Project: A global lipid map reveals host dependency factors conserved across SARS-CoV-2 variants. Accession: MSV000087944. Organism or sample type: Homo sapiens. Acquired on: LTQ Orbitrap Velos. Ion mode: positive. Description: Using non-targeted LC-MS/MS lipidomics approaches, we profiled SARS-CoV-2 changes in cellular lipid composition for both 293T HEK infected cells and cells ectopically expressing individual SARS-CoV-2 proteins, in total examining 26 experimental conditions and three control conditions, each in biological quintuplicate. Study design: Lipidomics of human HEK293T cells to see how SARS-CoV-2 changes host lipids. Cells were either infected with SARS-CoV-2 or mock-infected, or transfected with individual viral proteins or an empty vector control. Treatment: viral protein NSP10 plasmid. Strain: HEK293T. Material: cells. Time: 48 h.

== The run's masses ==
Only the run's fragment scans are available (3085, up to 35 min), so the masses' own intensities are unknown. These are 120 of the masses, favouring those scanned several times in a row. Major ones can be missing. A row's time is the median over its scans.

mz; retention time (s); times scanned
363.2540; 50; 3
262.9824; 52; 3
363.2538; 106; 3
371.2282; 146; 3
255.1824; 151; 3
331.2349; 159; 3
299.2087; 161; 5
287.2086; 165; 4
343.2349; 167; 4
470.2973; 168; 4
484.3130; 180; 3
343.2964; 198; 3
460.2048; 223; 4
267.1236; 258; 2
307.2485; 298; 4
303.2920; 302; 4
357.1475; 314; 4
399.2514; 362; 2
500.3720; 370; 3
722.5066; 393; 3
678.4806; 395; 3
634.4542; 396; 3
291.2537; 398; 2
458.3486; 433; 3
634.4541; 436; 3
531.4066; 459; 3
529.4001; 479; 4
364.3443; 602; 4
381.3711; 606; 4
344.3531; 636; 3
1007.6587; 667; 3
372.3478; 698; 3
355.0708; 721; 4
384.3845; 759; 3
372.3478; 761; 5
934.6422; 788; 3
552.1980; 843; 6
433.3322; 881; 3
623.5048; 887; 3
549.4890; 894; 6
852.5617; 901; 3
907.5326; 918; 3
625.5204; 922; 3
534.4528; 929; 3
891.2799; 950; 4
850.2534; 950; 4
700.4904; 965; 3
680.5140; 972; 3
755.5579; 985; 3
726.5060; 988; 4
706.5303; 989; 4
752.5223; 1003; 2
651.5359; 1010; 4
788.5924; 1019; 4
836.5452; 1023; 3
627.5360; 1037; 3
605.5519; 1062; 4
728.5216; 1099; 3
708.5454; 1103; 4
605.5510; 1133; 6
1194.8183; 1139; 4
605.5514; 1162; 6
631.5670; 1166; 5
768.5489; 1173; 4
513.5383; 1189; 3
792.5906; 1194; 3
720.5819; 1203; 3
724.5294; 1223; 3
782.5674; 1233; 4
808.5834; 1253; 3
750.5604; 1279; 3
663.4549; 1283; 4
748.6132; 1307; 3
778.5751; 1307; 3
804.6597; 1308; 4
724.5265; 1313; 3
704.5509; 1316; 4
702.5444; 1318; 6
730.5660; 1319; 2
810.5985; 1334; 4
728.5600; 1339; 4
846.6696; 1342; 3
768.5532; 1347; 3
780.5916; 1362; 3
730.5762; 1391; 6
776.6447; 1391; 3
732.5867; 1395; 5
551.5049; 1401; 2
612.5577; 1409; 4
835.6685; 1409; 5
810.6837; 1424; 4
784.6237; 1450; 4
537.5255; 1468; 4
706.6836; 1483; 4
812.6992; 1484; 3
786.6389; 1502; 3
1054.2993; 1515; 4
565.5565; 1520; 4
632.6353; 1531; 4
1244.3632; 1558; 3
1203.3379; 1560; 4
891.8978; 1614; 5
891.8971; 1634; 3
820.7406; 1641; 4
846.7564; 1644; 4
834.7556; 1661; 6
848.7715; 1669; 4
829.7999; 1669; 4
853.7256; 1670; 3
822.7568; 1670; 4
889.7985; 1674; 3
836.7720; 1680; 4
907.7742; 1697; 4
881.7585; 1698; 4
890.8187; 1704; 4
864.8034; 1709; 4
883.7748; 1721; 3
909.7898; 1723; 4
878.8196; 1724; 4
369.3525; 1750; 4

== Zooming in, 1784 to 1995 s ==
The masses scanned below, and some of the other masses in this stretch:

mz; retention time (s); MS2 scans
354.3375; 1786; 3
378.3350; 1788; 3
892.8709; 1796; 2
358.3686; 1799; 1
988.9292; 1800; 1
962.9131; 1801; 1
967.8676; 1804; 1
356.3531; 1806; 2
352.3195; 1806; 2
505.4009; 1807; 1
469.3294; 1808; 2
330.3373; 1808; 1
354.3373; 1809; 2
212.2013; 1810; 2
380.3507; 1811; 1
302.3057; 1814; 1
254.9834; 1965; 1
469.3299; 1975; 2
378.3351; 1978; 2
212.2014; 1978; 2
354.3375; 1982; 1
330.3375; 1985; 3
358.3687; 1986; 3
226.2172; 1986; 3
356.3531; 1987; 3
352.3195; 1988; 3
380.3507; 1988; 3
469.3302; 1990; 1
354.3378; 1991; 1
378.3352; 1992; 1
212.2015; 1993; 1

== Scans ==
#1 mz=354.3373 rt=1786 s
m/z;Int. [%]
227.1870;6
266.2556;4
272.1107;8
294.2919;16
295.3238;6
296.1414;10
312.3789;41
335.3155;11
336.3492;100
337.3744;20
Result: Ion formula probably C22H44NO2+. Much of the strong signal is not assigned to this ion.

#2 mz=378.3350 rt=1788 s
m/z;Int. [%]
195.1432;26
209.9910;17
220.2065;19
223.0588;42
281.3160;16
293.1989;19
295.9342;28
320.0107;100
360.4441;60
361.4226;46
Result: The ion is C22H45NNaO2+. Another ion of the same compound would help confirm this. Much of the strong signal is not assigned to this ion.

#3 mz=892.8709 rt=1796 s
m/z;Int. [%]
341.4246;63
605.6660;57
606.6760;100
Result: Ion formula probably C57H114NO5+.

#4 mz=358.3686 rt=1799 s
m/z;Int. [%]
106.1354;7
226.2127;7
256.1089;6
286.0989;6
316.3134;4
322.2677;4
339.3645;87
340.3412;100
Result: Ion formula probably C22H48NO2+. A better scan would help confirm this.

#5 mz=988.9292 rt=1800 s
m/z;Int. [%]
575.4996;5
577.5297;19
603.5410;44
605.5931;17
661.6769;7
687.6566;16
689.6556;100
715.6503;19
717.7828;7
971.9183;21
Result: The ion is C63H122NO6+.

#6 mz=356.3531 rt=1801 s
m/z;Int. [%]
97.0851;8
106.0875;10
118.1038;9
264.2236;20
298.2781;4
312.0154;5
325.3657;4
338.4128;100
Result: The ion is C22H46NO2+. Much of the strong signal is not assigned to this ion.

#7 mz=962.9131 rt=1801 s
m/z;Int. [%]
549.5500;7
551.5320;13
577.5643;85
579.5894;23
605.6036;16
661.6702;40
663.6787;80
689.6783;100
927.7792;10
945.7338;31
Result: The ion is C61H120NO6+. A better scan would help confirm this.

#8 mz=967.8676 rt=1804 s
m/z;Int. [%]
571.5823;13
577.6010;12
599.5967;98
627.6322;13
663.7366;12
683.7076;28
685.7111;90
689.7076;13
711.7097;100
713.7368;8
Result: The ion is C61H116NaO6+. Another ion of the same compound would help confirm this.

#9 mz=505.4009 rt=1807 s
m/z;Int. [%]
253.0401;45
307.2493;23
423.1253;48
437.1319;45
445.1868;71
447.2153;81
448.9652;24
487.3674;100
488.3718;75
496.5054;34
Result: Ion formula probably C30H53N2O4+. A better scan would help confirm this.

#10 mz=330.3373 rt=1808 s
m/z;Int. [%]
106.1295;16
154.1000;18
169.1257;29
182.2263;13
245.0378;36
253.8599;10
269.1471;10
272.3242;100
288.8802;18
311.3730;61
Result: Ion formula probably C20H44NO2+. Much of the strong signal is not assigned to this ion.

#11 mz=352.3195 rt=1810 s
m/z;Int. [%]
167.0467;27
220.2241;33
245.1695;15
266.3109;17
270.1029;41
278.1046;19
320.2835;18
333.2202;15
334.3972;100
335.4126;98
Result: Ion formula probably C20H43NNaO2+. Another ion of the same compound would help confirm this. Much of the strong signal is not assigned to this ion.

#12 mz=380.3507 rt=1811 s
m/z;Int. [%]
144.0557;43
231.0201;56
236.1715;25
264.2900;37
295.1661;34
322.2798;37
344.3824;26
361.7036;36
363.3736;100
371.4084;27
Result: The ion is C22H47NNaO2+. Another ion of the same compound would help confirm this.

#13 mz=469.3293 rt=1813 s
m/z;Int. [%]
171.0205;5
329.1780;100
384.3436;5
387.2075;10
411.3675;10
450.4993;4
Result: Ion formula probably C28H46NaO4+. A better scan would help confirm this. Much of the strong signal is not assigned to this ion.

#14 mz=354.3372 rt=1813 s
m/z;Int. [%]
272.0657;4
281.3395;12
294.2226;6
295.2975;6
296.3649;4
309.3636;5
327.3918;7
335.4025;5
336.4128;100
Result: Ion formula probably C22H44NO2+. Much of the strong signal is not assigned to this ion.

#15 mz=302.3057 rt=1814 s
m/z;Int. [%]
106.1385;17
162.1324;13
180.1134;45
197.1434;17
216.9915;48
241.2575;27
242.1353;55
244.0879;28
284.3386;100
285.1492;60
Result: Ion formula probably C18H40NO2+. Much of the strong signal is not assigned to this ion.

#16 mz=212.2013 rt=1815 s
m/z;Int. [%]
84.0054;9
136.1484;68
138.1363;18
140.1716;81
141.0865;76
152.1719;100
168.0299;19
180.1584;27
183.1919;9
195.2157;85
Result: Ion formula probably C13H26NO+. Much of the strong signal is not assigned to this ion.

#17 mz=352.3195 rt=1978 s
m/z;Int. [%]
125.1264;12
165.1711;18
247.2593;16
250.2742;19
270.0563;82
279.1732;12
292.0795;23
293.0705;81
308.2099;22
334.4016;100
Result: Ion formula probably C20H43NNaO2+. Another ion of the same compound would help confirm this. Much of the strong signal is not assigned to this ion.

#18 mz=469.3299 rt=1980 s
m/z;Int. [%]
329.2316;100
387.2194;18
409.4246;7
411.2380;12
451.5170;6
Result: Ion formula probably C28H46NaO4+. A better scan would help confirm this. Much of the strong signal is not assigned to this ion.

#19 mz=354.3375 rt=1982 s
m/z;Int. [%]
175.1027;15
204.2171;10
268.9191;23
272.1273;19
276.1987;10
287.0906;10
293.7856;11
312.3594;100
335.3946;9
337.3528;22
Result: Ion formula probably C22H44NO2+. Much of the strong signal is not assigned to this ion.

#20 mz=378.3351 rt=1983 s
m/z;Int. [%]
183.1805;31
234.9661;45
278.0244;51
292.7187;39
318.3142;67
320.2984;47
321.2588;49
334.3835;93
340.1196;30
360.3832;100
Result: The ion is C22H45NNaO2+. Another ion of the same compound would help confirm this. Much of the strong signal is not assigned to this ion.

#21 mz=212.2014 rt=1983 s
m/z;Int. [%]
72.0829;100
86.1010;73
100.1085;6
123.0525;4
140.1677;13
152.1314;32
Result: Ion formula probably C13H26NO+. A better scan would help confirm this. Much of the strong signal is not assigned to this ion.

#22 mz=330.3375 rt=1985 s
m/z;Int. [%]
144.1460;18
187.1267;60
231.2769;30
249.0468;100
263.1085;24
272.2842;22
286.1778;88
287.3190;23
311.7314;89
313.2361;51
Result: Ion formula probably C20H44NO2+. Much of the strong signal is not assigned to this ion.

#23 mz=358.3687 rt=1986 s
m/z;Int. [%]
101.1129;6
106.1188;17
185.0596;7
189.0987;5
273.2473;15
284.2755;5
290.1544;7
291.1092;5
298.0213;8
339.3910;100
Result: Ion formula probably C22H48NO2+. Much of the strong signal is not assigned to this ion.

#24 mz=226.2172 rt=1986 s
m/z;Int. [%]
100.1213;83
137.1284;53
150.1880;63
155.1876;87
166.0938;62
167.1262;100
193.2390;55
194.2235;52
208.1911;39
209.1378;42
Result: Ion formula probably C14H28NO+. A better scan would help confirm this. Much of the strong signal is not assigned to this ion.

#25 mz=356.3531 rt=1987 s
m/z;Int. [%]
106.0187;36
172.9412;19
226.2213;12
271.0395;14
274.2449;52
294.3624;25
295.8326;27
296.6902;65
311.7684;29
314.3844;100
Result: The ion is C22H46NO2+. Much of the strong signal is not assigned to this ion.

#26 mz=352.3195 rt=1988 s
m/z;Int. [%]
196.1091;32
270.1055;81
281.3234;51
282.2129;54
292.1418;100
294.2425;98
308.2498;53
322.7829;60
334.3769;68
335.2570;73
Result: Ion formula probably C20H43NNaO2+. Another ion of the same compound would help confirm this. Much of the strong signal is not assigned to this ion.

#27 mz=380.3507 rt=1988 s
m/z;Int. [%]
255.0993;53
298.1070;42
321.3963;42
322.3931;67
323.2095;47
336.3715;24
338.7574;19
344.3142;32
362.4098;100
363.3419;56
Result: Ion formula probably C22H47NNaO2+. Another ion of the same compound would help confirm this. Much of the strong signal is not assigned to this ion.

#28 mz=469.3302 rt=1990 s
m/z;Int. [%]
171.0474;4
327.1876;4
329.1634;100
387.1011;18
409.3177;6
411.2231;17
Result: Ion formula probably C28H46NaO4+. A better scan would help confirm this. Much of the strong signal is not assigned to this ion.

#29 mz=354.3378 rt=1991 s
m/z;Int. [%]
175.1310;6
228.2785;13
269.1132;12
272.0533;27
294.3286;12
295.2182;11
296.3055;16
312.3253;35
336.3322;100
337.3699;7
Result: Ion formula probably C22H44NO2+.

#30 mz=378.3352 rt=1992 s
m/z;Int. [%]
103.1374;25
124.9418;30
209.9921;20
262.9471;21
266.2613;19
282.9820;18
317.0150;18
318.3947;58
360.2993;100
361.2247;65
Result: The ion is C22H45NNaO2+. Another ion of the same compound would help confirm this. Much of the strong signal is not assigned to this ion.

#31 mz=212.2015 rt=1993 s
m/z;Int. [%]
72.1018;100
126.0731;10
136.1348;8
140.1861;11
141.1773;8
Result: Ion formula probably C13H26NO+. A better scan would help confirm this. Much of the strong signal is not assigned to this ion.

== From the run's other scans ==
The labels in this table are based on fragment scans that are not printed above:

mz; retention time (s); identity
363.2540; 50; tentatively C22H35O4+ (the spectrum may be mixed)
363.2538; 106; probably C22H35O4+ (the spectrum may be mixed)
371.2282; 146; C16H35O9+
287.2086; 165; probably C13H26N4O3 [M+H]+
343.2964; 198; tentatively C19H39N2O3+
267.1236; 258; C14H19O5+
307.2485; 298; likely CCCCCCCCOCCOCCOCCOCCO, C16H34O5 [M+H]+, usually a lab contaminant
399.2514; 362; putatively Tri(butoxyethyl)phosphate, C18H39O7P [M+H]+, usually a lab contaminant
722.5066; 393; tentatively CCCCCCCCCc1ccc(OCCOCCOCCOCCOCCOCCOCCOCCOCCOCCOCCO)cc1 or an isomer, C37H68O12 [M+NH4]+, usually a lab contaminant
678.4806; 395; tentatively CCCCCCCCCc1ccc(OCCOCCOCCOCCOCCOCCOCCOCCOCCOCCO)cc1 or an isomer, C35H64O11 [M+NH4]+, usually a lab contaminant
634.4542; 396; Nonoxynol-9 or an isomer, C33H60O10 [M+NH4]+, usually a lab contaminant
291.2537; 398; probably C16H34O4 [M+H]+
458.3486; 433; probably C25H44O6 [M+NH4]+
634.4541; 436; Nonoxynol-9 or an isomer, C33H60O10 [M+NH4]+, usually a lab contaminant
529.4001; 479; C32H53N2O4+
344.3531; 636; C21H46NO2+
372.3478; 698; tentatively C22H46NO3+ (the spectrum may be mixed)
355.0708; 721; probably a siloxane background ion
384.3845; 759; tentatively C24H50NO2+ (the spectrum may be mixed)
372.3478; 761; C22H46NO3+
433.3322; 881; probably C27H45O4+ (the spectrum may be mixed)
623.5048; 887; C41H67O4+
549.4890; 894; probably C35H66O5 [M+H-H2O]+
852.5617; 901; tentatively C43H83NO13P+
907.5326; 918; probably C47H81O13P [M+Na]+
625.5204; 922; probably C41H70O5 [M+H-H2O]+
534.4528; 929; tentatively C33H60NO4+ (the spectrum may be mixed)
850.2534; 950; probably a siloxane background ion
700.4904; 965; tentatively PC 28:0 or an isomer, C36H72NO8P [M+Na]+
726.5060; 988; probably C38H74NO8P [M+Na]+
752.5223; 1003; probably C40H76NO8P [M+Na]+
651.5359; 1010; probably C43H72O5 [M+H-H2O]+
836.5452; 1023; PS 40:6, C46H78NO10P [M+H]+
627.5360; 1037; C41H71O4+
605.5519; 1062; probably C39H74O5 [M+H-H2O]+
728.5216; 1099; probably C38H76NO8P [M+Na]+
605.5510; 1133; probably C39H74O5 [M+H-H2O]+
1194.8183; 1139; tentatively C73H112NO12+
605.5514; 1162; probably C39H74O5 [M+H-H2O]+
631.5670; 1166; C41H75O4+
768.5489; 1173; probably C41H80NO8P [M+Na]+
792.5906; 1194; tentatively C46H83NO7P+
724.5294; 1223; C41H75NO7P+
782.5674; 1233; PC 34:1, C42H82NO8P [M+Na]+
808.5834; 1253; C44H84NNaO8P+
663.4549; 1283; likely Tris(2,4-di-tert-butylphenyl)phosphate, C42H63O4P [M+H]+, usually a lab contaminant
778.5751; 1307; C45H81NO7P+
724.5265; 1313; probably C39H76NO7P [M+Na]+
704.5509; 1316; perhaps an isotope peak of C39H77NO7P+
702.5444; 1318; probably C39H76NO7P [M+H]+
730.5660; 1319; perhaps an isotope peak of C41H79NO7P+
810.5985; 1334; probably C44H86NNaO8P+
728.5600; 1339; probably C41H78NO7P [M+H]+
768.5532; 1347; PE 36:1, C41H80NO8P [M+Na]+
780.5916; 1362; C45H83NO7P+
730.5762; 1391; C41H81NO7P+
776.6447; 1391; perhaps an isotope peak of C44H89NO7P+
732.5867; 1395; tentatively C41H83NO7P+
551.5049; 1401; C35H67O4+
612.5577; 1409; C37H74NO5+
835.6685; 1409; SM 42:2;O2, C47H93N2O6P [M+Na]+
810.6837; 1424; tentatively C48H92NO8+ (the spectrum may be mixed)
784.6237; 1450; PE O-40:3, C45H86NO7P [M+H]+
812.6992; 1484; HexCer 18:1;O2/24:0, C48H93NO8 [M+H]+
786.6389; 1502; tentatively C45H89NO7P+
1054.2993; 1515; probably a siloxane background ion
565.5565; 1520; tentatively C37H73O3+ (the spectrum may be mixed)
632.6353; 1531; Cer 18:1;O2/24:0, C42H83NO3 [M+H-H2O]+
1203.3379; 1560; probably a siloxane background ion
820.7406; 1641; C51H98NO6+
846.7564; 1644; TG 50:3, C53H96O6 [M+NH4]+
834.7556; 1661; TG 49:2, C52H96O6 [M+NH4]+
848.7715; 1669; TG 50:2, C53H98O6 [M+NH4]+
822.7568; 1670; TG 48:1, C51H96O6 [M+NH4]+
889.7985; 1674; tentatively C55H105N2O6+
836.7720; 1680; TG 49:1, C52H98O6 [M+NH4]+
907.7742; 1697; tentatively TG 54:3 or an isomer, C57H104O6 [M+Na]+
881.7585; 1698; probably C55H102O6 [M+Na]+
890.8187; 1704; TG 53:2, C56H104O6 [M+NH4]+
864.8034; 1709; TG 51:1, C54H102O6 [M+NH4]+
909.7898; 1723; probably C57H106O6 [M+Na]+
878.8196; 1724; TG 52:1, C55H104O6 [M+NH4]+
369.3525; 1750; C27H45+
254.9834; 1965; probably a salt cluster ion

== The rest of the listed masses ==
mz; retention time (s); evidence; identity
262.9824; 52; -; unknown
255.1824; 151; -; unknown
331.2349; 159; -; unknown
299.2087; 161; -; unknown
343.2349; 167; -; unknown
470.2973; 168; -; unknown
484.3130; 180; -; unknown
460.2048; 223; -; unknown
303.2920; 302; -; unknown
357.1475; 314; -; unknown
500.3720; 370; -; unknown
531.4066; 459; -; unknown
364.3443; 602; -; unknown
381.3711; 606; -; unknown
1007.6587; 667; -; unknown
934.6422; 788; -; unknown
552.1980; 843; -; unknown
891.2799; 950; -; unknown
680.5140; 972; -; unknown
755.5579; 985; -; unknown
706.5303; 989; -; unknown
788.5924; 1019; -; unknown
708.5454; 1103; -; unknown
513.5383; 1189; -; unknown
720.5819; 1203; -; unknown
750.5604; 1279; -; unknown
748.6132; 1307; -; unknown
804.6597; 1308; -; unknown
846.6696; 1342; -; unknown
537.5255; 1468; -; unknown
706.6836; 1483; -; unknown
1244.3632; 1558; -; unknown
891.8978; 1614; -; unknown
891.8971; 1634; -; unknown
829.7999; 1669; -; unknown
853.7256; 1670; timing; probably [M+Na]+ of the molecule that gives 848.7715 (TG 50:2)
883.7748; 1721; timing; probably [M+Na]+ of the molecule that gives 878.8196 (TG 52:1)
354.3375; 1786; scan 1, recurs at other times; tentatively C22H44NO2+ (the spectrum may be mixed) (perhaps background, or a peak's tail)
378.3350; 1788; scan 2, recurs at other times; probably C22H45NNaO2+ (the spectrum may be mixed) (perhaps background, or a peak's tail)
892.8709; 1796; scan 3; tentatively C57H114NO5+
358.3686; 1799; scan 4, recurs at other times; tentatively C22H48NO2+ (perhaps background, or a peak's tail)
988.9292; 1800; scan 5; probably C63H122NO6+
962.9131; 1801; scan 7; probably C61H120NO6+
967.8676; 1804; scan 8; probably C61H116NaO6+
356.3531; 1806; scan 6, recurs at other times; probably C22H46NO2+ (the spectrum may be mixed) (perhaps background, or a peak's tail)
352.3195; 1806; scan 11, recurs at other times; tentatively C20H43NNaO2+ (the spectrum may be mixed) (perhaps background, or a peak's tail)
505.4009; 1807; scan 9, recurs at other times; tentatively C30H53N2O4+ (perhaps background, or a peak's tail)
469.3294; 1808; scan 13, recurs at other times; tentatively C28H46NaO4+ (the spectrum may be mixed) (perhaps background, or a peak's tail)
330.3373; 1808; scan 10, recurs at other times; tentatively C20H44NO2+ (the spectrum may be mixed) (perhaps background, or a peak's tail)
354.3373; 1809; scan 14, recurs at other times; tentatively C22H44NO2+ (the spectrum may be mixed) (perhaps background, or a peak's tail)
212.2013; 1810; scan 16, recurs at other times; tentatively C13H26NO+ (the spectrum may be mixed) (perhaps background, or a peak's tail)
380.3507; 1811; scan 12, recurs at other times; probably C22H47NNaO2+ (perhaps background, or a peak's tail)
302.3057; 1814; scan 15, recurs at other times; tentatively C18H40NO2+ (the spectrum may be mixed) (perhaps background, or a peak's tail)
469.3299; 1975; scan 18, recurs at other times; tentatively C28H46NaO4+ (the spectrum may be mixed) (perhaps background, or a peak's tail)
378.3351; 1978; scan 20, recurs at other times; probably C22H45NNaO2+ (the spectrum may be mixed) (perhaps background, or a peak's tail)
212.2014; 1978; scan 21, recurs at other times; tentatively C13H26NO+ (the spectrum may be mixed) (perhaps background, or a peak's tail)
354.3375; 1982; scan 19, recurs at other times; tentatively C22H44NO2+ (the spectrum may be mixed) (perhaps background, or a peak's tail)
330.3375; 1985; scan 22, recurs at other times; tentatively C20H44NO2+ (the spectrum may be mixed) (perhaps background, or a peak's tail)
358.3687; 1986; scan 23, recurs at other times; tentatively C22H48NO2+ (the spectrum may be mixed) (perhaps background, or a peak's tail)
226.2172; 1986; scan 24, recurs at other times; tentatively C14H28NO+ (the spectrum may be mixed) (perhaps background, or a peak's tail)
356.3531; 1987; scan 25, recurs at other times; probably C22H46NO2+ (the spectrum may be mixed) (perhaps background, or a peak's tail)
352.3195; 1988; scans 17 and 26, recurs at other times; tentatively C20H43NNaO2+ (the spectrum may be mixed) (perhaps background, or a peak's tail)
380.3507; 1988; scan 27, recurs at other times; tentatively C22H47NNaO2+ (the spectrum may be mixed) (perhaps background, or a peak's tail)
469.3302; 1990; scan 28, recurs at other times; tentatively C28H46NaO4+ (the spectrum may be mixed) (perhaps background, or a peak's tail)
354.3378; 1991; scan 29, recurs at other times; tentatively C22H44NO2+ (perhaps background, or a peak's tail)
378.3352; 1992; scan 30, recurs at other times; probably C22H45NNaO2+ (the spectrum may be mixed) (perhaps background, or a peak's tail)
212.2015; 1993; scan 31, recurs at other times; tentatively C13H26NO+ (the spectrum may be mixed) (perhaps background, or a peak's tail)

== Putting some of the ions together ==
- At 1669 s, 2 masses probably come from one molecule, TG 50:2 (C53H98O6): 848.7715 [M+NH4]+ and 853.7256 [M+Na]+.
- At 1724 s, 2 masses probably come from one molecule, TG 52:1 (C55H104O6): 878.8196 [M+NH4]+ and 883.7748 [M+Na]+.